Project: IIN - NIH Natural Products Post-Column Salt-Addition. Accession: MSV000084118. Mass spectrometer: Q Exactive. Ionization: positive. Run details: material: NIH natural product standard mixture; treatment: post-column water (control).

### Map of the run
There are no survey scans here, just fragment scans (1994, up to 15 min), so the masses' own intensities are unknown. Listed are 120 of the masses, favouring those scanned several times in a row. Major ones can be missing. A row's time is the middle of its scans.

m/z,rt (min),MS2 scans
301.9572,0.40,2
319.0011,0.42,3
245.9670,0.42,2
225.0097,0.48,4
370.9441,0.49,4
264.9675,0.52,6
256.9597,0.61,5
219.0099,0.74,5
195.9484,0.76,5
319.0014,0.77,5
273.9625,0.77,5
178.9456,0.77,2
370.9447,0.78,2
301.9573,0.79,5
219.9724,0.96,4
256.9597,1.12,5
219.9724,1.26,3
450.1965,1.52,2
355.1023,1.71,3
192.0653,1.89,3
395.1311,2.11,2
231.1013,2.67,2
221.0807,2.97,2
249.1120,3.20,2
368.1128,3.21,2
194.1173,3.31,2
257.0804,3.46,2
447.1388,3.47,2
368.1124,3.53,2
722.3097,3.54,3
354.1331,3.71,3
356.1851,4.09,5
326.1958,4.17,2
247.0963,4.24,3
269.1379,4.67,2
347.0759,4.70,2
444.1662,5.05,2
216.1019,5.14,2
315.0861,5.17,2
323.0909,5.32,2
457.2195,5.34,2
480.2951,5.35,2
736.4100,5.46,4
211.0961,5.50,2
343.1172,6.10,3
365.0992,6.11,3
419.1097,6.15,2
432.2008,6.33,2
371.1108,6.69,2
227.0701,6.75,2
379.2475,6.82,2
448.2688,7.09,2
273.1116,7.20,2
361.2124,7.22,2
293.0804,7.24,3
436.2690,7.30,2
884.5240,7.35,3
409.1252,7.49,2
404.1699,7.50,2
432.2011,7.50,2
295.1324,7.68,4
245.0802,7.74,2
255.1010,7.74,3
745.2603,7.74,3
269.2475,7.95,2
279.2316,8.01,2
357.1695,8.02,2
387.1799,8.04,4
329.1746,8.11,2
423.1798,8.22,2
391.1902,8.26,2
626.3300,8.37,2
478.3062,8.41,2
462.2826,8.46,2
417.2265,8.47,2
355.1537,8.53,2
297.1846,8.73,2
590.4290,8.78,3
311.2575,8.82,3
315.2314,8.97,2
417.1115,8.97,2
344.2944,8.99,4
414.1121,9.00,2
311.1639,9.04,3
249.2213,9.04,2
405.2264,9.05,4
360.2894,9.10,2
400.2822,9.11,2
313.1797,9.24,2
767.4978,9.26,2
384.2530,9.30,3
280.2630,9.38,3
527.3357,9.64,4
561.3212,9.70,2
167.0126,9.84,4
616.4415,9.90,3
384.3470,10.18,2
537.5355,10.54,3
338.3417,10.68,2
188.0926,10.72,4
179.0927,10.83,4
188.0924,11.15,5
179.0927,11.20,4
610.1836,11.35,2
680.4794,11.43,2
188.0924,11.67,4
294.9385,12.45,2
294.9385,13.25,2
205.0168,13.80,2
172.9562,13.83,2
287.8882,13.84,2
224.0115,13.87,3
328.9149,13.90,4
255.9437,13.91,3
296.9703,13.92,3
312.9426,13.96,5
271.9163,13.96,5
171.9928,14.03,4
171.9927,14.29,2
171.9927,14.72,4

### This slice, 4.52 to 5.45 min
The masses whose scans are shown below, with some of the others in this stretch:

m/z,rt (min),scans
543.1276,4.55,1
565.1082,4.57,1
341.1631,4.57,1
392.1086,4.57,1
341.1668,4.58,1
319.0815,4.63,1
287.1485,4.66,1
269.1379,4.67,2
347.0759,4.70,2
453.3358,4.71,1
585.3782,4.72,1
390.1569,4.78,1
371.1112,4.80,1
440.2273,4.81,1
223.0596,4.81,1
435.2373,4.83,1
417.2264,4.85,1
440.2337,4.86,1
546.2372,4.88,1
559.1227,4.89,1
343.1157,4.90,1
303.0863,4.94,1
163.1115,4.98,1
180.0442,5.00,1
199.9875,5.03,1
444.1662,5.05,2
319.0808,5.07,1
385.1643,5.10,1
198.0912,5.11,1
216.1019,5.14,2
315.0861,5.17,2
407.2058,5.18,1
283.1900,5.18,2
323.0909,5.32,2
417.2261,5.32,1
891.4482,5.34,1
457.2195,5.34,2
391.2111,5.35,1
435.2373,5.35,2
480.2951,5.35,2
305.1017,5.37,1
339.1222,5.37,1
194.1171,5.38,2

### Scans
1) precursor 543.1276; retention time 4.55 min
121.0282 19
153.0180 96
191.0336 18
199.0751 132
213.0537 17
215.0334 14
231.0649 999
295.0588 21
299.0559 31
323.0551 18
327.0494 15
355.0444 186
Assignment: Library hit: O=C1Oc2cc(O)cc(O)c2C(c2ccc(O)cc2)C1C1C(=O)Oc2cc(O)cc(O)c2C1c1ccc(O)cc1; C30H22O10; [M+H]+. Class: Neoflavonoids.

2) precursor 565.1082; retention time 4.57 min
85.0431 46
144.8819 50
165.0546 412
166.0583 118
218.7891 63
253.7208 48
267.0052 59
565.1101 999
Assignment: Comes out with scan 1, and together they fit one molecule, C30H22O10, as [M+H]+ there and [M+Na]+ here. [M+Na]+ of C30H22O10, probably O=C1Oc2cc(O)cc(O)c2C(c2ccc(O)cc2)C1C1C(=O)Oc2cc(O)cc(O)c2C1c1ccc(O)cc1. (p = 0.72) Likely class: Neoflavonoids. This ion alone may not settle the call.

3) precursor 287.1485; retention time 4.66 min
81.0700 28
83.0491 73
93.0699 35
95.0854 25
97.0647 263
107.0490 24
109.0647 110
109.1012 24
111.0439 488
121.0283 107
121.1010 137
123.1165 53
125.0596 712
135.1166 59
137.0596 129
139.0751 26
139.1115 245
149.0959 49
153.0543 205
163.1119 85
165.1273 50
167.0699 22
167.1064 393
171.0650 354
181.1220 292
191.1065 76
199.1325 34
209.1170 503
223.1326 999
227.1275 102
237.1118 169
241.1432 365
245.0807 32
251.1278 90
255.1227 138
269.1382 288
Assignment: methyl 2-ethyl-4-[(3R,4R,5S)-5-hydroxy-4,5-dimethyl-2-oxooxolan-3-yl]-2-methyl-3-oxobutanoate, C14H22O6, [M+H]+, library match (level 2). SMILES CCC(C)(C(=O)CC1C(=O)OC(C)(O)C1C)C(=O)OC. (Fatty Acyls)

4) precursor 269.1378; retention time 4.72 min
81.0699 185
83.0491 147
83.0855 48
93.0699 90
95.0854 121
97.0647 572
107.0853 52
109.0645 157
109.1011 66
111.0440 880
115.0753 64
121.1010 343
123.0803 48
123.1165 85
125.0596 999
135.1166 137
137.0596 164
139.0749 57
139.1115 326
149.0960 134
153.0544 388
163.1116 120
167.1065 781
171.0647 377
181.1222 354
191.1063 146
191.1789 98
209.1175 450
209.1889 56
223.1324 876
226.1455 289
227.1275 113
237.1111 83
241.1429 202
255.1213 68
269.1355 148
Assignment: Appears at about the same time as scan 3, and the two masses fit one molecule, C14H22O6, as [M+H]+ there and [M+H-H2O]+ here. That would make the ion C14H21O5+.

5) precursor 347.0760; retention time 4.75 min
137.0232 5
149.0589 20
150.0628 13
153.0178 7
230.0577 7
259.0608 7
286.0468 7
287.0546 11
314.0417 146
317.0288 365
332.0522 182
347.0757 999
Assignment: [M+H]+ of C17H14O8: COc1c(O)c(OC)c2oc(-c3ccc(O)c(O)c3)cc(=O)c2c1O, or an isomer much like it. (p = 0.95) Likely class: Flavonoids.

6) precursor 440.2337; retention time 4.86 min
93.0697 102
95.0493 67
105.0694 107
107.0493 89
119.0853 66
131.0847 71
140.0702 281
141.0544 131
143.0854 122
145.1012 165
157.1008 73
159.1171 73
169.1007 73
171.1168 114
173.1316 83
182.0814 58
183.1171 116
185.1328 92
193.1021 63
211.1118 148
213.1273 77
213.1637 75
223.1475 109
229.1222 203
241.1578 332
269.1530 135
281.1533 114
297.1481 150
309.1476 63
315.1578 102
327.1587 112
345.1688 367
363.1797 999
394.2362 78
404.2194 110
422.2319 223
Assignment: Fragments with one fitting formula: 171.1168 C13H15+, 145.1012 C11H13+, 143.0854 C11H11+, 141.0544 C7H9O3+, 140.0702 C7H10NO2+. Formula: undetermined. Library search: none.

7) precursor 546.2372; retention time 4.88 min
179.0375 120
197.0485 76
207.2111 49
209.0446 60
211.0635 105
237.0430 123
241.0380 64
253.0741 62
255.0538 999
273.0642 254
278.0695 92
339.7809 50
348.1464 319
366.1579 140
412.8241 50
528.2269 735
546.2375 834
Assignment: Losses from the precursor: H2O to 528.2269. Formula: undetermined. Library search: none.

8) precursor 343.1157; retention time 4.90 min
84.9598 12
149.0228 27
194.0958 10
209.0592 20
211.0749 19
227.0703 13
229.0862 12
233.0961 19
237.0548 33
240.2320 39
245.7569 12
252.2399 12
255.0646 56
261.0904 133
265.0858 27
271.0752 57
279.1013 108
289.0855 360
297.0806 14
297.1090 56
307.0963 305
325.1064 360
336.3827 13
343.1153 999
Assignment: Formula: undetermined. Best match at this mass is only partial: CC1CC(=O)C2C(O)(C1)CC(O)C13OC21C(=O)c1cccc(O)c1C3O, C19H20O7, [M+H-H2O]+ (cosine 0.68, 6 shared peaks). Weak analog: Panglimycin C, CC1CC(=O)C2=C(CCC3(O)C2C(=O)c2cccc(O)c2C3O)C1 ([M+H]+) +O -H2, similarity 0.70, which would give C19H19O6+.

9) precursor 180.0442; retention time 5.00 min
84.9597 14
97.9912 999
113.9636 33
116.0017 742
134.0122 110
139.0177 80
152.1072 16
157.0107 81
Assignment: Probably not a sample metabolite as such: calcium adduct ion, CaC6H10N3O+. (p = 0.90)

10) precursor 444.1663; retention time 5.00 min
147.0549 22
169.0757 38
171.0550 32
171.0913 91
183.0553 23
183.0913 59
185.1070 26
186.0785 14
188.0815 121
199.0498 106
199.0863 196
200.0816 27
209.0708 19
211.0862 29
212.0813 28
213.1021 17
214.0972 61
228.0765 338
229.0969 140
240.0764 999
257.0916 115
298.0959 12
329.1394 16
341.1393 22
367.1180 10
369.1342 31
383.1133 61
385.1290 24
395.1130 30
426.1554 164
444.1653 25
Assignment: Likely formula C24H21N5O4 ([M+H]+, ion C24H22N5O4+). (p = 0.98) Likely class: Diazanaphthalenes.

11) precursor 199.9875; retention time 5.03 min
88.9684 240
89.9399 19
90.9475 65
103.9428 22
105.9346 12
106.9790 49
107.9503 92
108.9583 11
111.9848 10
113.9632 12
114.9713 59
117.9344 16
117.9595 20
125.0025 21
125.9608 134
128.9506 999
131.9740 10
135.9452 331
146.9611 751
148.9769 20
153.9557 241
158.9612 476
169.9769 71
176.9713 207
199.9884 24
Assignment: Likely inorganic or metal-containing ion. (p = 0.80)

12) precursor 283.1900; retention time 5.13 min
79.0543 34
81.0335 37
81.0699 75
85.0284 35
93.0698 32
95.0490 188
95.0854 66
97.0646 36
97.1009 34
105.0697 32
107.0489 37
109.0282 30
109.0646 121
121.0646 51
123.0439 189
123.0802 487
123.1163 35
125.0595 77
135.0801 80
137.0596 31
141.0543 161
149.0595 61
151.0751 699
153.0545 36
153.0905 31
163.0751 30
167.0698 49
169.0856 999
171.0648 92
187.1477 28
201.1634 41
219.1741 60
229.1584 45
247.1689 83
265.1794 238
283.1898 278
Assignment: Likely formula C16H26O4 ([M+H]+, ion C16H27O4+). (p = 0.79).
Ranked candidates for C16H26O4 [M+H]+: Pholiotone A, CCCCCCC(O)CC1CC2=C(O1)C(O)CCC2=O 0.07 | CCCCCCC(O)C1CCC2=C(O1)C(O)CCC2=O 0.06 | Pholiotone B, CCCCCCC(O)CC1CC2=C(CCC(O)C2=O)O1 0.06 | CCCCCC(O)CC1CCC2=C(O1)C(O)CCC2=O 0.03 | other 0.78

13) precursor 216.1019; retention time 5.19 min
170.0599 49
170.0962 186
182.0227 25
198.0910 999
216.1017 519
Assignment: Likely formula C13H13NO2 ([M+H]+, ion C13H14NO2+). (p = 0.99)

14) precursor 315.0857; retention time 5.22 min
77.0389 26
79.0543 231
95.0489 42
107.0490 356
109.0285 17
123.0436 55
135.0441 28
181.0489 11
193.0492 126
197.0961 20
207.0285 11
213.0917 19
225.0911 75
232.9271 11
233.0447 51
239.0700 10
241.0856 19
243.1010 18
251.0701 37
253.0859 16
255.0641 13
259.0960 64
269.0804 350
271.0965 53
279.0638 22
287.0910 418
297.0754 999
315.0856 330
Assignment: Ion formula C17H15O6+; adduct and structure open. (p = 1.00)

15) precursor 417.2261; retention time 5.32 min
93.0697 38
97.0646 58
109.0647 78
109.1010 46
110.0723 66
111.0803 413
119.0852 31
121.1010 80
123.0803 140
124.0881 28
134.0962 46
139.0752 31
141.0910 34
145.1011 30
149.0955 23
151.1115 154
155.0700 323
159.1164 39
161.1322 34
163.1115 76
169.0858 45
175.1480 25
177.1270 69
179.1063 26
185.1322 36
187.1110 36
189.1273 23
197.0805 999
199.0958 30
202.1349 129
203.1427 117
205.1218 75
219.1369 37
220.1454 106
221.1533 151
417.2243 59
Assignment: Ion formula C24H33O6+; adduct and structure open. (p = 1.00) Likely class: Fatty Acyls.

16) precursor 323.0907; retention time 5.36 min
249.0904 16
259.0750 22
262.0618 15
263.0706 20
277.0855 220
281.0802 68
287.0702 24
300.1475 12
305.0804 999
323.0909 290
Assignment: [M+H]+ of Tetrangomycin (C19H14O5); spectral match. OC1(C)CC(=O)c2c(ccc3c2C(=O)c2cccc(O)c2C3=O)C1 Isomers are not excluded. (Phenylpropanoids and polyketides / Angucyclines)

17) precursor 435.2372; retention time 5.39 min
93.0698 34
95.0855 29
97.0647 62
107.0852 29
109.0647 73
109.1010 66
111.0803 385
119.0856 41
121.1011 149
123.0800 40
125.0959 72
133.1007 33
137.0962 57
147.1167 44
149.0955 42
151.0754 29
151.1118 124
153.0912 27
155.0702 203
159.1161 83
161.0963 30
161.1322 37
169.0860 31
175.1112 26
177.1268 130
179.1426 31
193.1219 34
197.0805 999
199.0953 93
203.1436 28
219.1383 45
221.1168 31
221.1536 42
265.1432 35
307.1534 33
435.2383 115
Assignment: [M+H]+ of C24H34O7; probably Penicyrone B, COc1c(C)c(C(C)(O)C=C(C)C(O)C(C)=CC2(C)OC(C)C3(C)OC23)oc(=O)c1C or a near isomer. (p = 0.73).
Ranked candidates for C24H34O7 [M+H]+: Penicyrone B, COc1c(C)c(C(C)(O)C=C(C)C(O)C(C)=CC2(C)OC(C)C3(C)OC23)oc(=O)c1C 0.07 | Verrucosidinol, COc1c(C)c(C(C)(O)C(O)C(C)=CC(C)=CC2(C)OC(C)C3(C)OC23)oc(=O)c1C 0.06 | other 0.87

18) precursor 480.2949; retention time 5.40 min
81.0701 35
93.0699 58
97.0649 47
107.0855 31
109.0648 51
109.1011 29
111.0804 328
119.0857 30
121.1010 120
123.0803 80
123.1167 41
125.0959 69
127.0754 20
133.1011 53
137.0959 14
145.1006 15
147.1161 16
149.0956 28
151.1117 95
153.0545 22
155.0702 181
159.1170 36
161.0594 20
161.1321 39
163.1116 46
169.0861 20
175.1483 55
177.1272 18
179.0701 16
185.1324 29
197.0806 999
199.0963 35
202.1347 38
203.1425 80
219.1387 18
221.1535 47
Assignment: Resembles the [M+NH4]+ spectrum of Verrucosidinol (COc1c(C)c(C(C)(O)C(O)C(C)=CC(C)=CC2(C)OC(C)C3(C)OC23)oc(=O)c1C, m/z 452.2643); the precursor differs by +C2H4. Ion C26H42NO7+, neutral C26H38O7. The formula is firmer than the structure.

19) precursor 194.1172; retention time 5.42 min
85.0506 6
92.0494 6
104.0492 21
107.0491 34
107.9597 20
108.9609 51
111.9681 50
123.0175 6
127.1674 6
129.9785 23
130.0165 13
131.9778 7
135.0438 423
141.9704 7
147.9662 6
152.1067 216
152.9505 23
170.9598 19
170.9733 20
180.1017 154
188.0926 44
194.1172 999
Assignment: Likely formula C11H15NO2 ([M+H]+, ion C11H16NO2+). (p = 0.92)

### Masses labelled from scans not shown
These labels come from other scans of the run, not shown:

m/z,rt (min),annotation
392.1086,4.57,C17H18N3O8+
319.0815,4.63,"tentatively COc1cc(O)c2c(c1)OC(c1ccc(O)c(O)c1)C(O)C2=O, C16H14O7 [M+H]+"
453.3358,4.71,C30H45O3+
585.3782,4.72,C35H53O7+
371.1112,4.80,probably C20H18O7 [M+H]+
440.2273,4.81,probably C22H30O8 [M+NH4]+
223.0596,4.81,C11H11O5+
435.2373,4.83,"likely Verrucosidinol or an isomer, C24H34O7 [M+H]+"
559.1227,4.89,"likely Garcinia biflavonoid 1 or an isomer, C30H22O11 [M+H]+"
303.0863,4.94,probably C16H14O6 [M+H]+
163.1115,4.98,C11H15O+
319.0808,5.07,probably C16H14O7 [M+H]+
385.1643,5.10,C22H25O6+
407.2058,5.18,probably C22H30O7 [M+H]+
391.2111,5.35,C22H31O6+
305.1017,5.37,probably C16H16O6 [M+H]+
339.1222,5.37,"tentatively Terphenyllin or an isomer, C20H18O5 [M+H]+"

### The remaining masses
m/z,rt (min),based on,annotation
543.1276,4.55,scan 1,"putatively O=C1Oc2cc(O)cc(O)c2C(c2ccc(O)cc2)C1C1C(=O)Oc2cc(O)cc(O)c2C1c1ccc(O)cc1, C30H22O10 [M+H]+"
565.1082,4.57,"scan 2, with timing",probably [M+Na]+ of the molecule that gives 543.1276 (C30H22O10)
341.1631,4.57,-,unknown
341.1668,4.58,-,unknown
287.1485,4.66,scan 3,"putatively methyl 2-ethyl-4-[(3R,4R,5S)-5-hydroxy-4,5-dimethyl-2-oxooxolan-3-yl]-2-methyl-3-oxobutanoate, C14H22O6 [M+H]+"
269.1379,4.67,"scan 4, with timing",probably [M+H-H2O]+ of the molecule that gives 287.1485 (C14H22O6)
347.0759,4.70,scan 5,"COc1c(O)c(OC)c2oc(-c3ccc(O)c(O)c3)cc(=O)c2c1O or an isomer, C17H14O8 [M+H]+"
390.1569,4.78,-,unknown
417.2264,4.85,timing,probably [M+H-H2O]+ of the molecule that gives 435.2373 (likely Verrucosidinol or an isomer)
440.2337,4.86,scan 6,unknown
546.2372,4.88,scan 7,unknown
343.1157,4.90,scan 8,unknown
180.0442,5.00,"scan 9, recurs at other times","probably a calcium adduct ion (perhaps background, or a peak's tail)"
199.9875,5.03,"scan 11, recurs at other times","probably an inorganic or metal-containing ion (perhaps background, or a peak's tail)"
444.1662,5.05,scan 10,probably C24H21N5O4 [M+H]+
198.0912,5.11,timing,probably [M+H-H2O]+ of the molecule that gives 216.1019 (C13H13NO2)
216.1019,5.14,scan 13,probably C13H13NO2 [M+H]+
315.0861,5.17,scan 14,C17H15O6+
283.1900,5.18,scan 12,probably C16H26O4 [M+H]+
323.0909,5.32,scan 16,"putatively Tetrangomycin, C19H14O5 [M+H]+"
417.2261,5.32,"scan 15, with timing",probably [M+H-H2O]+ of the molecule that gives 435.2373 (likely Penicyrone B or an isomer)
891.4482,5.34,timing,probably [2M+Na]+ of the molecule that gives 435.2373 (likely Penicyrone B or an isomer)
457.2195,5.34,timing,probably [M+Na]+ of the molecule that gives 435.2373 (likely Penicyrone B or an isomer)
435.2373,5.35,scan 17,"likely Penicyrone B or an isomer, C24H34O7 [M+H]+"
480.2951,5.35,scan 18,probably C26H38O7 [M+NH4]+
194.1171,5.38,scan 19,probably C11H15NO2 [M+H]+

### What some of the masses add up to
- At 4.55 min, 2 masses probably come from one molecule, putatively O=C1Oc2cc(O)cc(O)c2C(c2ccc(O)cc2)C1C1C(=O)Oc2cc(O)cc(O)c2C1c1ccc(O)cc1 (C30H22O10): 543.1276 [M+H]+ and 565.1082 [M+Na]+.
- At 4.66 min, 2 masses probably come from one molecule, putatively methyl 2-ethyl-4-[(3R,4R,5S)-5-hydroxy-4,5-dimethyl-2-oxooxolan-3-yl]-2-methyl-3-oxobutanoate (C14H22O6): 287.1485 [M+H]+ and 269.1379 [M+H-H2O]+.
- At 4.83 min, 2 masses probably come from one molecule, likely Verrucosidinol or an isomer (C24H34O7): 435.2373 [M+H]+ and 417.2264 [M+H-H2O]+.
- At 5.14 min, 2 masses probably come from one molecule, C13H13NO2: 216.1019 [M+H]+ and 198.0912 [M+H-H2O]+.
- At 5.35 min, 4 masses probably come from one molecule, likely Penicyrone B or an isomer (C24H34O7): 435.2373 [M+H]+, 457.2195 [M+Na]+, 417.2261 [M+H-H2O]+ and 891.4482 [2M+Na]+.